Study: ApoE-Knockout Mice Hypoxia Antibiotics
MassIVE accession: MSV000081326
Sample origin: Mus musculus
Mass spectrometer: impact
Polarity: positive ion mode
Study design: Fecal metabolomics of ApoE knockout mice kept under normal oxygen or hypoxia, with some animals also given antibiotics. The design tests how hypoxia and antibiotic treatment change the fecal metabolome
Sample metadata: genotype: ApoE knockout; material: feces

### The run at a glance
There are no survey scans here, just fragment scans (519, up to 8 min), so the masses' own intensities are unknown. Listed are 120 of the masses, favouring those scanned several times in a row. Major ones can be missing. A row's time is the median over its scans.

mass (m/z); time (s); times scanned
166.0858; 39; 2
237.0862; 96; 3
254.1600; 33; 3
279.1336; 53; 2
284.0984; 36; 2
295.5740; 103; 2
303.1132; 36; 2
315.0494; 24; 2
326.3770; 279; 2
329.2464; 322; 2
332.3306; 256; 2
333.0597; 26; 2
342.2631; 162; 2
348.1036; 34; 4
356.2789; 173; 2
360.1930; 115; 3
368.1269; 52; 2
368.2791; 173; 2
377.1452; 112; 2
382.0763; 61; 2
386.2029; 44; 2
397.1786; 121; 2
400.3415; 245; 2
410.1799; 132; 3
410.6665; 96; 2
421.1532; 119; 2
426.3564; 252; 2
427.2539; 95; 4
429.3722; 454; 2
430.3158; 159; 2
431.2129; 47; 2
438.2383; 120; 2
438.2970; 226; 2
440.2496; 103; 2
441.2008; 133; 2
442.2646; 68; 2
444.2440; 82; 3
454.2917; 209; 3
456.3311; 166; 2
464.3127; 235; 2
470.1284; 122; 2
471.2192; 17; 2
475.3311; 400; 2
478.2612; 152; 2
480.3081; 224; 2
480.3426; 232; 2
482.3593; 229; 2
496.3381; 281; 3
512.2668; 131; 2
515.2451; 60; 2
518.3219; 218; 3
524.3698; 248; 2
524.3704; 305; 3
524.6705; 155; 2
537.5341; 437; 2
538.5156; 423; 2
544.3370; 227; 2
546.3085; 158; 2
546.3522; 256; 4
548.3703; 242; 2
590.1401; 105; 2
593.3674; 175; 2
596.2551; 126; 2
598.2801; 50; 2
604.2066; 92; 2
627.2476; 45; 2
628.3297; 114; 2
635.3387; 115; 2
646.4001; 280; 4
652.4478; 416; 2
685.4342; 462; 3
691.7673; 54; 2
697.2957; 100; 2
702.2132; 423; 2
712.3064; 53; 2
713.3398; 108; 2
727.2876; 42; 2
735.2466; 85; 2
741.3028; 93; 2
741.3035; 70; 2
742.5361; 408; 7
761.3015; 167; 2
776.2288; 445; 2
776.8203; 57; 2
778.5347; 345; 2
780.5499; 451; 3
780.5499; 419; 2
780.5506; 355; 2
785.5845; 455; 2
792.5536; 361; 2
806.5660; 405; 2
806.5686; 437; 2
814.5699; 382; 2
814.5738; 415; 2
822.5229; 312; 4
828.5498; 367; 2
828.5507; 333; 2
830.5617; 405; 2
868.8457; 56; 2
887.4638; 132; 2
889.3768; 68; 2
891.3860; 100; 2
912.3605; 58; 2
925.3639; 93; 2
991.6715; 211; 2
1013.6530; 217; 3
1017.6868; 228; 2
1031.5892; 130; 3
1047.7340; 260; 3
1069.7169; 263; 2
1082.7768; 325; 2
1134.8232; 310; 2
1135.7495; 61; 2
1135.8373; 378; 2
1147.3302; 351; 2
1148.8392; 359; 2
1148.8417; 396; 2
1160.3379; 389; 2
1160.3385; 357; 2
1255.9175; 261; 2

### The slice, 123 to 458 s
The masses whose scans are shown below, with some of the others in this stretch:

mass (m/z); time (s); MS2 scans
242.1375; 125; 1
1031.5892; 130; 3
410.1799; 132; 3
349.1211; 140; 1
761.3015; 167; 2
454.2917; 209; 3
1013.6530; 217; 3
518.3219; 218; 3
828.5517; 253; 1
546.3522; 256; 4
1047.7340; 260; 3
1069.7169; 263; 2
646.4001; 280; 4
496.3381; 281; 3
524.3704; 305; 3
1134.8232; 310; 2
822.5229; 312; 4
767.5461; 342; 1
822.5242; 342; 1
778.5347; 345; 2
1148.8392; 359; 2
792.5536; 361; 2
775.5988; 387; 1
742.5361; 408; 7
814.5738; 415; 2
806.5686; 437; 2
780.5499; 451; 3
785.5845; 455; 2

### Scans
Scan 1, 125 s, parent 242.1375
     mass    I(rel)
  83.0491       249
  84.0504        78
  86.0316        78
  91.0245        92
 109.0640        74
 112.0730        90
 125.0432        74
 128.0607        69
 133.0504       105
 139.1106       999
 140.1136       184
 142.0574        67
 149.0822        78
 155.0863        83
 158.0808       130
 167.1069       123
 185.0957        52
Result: Tentative composition C12H20NO4+.
Assigned peaks: 83.0491: C5H7O+ | 109.0640: C7H9O+ | 139.1106: C9H15O+ | 158.0808: C7H12NO3+ loss of C5H8O

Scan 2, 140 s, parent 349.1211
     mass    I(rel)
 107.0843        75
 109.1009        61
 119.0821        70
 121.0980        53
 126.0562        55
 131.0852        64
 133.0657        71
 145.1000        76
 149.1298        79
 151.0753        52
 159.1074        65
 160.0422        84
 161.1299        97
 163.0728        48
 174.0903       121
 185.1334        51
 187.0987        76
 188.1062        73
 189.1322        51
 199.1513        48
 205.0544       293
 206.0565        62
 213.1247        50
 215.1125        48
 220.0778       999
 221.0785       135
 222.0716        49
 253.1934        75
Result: Tentative composition C17H21N2O4S+.
Assigned peaks: 107.0843: C8H11+ | 109.1009: C8H13+ | 131.0852: C10H11+ | 145.1000: C11H13+ | 151.0753: C9H11O2+ | 160.0422: C6H10NO2S+ | 174.0903: C11H12NO+ | 188.1062: C12H14NO+ | 205.0544: C11H11NOS+• | 220.0778: C12H14NOS+

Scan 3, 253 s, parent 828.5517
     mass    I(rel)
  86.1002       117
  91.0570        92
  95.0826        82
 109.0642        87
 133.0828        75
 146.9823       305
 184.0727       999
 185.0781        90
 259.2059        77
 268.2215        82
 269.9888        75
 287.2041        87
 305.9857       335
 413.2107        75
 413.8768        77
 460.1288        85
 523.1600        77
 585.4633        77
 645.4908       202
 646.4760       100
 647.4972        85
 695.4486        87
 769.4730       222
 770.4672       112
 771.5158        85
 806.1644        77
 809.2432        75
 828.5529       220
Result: Tentative composition C48H79NO8P+. Likely class: Glycerophospholipids.
Assigned peaks: 109.0642: C7H9O+ | 184.0727: C5H15NO4P+ | 259.2059: C18H27O+ | 413.2107: C28H29O3+ | 646.4760: C35H69NO7P+ | 769.4730: C45H70O8P+ loss of C3H9N | 828.5529: C48H79NO8P+ (precursor)

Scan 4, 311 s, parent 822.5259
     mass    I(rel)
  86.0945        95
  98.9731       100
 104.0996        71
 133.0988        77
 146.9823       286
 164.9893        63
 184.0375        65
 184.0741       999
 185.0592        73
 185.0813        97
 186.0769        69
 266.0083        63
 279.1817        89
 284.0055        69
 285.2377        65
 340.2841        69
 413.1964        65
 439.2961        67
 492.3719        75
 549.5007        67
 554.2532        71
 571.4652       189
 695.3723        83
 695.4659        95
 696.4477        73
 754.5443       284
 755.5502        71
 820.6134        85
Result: Ion C45H77NO10P+, likely [M+H]+ of C45H76NO10P; structure open.
Assigned peaks: 184.0375: C11H6NO2+ | 185.0592: C12H9O2+ | 340.2841: C20H38NO3+

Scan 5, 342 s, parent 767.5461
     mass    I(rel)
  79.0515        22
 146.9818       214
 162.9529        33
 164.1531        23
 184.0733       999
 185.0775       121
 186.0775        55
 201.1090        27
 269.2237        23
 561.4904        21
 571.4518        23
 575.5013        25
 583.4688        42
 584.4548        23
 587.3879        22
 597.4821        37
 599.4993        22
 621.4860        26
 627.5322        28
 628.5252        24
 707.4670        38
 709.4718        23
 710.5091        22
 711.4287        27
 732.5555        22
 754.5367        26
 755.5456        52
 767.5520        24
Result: Tentative composition C41H81KN2O6P+.

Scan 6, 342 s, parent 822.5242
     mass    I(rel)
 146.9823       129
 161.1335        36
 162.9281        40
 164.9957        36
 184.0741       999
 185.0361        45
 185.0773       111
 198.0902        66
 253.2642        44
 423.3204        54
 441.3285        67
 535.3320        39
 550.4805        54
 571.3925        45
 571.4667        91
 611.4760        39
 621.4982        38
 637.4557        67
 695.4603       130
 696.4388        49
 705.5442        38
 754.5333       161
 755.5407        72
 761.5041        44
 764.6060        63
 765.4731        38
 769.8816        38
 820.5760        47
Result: Tentative composition C45H77NO10P+.
Assigned peaks: 185.0361: C8H10O3P+ | 198.0902: C13H12NO+ | 423.3204: C22H48O5P+ | 550.4805: C34H64NO4+ | 571.3925: C28H60O9P+ | 571.4667: C37H63O4+ | 695.4603: C39H68O8P+

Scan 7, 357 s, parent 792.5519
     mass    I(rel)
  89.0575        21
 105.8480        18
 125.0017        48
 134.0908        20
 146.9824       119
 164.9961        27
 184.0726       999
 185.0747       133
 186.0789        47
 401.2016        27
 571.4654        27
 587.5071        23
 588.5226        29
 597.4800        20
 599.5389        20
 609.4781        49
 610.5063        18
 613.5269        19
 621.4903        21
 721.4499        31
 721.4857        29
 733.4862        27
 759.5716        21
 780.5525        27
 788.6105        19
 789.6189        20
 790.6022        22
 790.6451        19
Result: Tentative composition C45H79NO8P+.
Assigned peaks: 184.0726: C5H15NO4P+

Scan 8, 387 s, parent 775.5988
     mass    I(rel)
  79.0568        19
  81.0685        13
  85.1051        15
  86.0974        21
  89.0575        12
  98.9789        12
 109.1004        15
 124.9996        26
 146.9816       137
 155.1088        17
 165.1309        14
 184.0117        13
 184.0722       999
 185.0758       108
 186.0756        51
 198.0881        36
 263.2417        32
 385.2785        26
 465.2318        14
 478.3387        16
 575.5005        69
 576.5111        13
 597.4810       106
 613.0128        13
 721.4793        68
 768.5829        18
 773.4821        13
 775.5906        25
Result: Tentative composition C42H84N2O8P+.
Assigned peaks: 184.0722: C5H15NO4P+ | 575.5005: C37H67O4+ | 775.5906: C42H84N2O8P+ (precursor)

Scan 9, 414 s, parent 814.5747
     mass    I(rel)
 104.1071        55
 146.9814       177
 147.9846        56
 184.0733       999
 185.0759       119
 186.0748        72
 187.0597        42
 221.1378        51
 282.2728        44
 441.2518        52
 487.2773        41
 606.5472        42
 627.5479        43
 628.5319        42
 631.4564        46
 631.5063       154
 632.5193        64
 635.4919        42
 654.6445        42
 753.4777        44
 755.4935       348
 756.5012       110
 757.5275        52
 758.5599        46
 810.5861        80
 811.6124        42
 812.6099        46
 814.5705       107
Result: A weak lead: PC O-40:8;O, C48H82NO8P, [M+H-H2O]+.
Assigned peaks: 104.1071: C5H14NO+ | 184.0733: C5H15NO4P+ | 186.0748: C8H12NO4+ | 441.2518: C27H38O3P+ | 487.2773: C25H44O7P+ | 755.4935: C45H72O7P+ loss of C3H9N | 756.5012: C45H73O7P+• | 814.5705: C48H81NO7P+ (precursor)

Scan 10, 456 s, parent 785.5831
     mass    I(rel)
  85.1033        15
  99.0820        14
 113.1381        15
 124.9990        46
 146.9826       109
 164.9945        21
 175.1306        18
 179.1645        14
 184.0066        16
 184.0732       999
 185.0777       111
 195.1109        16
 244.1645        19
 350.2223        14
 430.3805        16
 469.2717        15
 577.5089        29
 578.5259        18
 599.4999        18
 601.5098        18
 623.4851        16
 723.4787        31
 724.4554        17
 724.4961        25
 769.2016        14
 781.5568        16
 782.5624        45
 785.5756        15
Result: A weak lead: PC 36:3, C44H82NO8P, [M+H]+. The selected precursor is its M+1 isotope peak.

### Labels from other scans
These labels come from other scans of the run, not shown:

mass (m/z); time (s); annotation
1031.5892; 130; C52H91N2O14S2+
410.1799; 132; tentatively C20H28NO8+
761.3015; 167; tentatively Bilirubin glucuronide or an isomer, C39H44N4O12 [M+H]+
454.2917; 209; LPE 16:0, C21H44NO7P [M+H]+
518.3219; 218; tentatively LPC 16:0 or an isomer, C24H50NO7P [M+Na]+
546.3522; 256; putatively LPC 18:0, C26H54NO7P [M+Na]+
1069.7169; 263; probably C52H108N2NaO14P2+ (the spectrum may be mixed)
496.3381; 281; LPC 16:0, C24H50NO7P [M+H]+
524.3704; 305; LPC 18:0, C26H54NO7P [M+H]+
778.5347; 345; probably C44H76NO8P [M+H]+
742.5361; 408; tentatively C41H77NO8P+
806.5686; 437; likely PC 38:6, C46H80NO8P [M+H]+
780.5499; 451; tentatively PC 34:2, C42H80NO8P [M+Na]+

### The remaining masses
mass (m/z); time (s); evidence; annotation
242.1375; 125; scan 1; tentatively C12H20NO4+
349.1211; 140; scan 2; tentatively C17H21N2O4S+
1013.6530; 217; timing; probably [2M+Na]+ of the molecule that gives 518.3219 (tentatively LPC 16:0 or an isomer)
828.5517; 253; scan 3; tentatively C48H79NO8P+
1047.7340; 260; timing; probably [2M+H]+ of the molecule that gives 546.3522 (putatively LPC 18:0)
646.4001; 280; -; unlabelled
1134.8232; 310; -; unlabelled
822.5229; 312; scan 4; probably C45H76NO10P [M+H]+
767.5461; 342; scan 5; tentatively C41H81KN2O6P+
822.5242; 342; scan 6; tentatively C45H77NO10P+
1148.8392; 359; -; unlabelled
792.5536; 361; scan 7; tentatively C45H79NO8P+
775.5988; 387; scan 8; tentatively C42H84N2O8P+
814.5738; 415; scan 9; tentatively PC O-40:8;O, C48H82NO8P [M+H-H2O]+
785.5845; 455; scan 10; perhaps an isotope peak of C44H83NO8P+

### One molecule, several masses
- At 218 s, 2 masses probably come from one molecule, tentatively LPC 16:0 or an isomer (C24H50NO7P): 518.3219 [M+Na]+ and 1013.6530 [2M+Na]+.
- At 256 s, 2 masses probably come from one molecule, putatively LPC 18:0 (C26H54NO7P): 546.3522 [M+Na]+ and 1047.7340 [2M+H]+.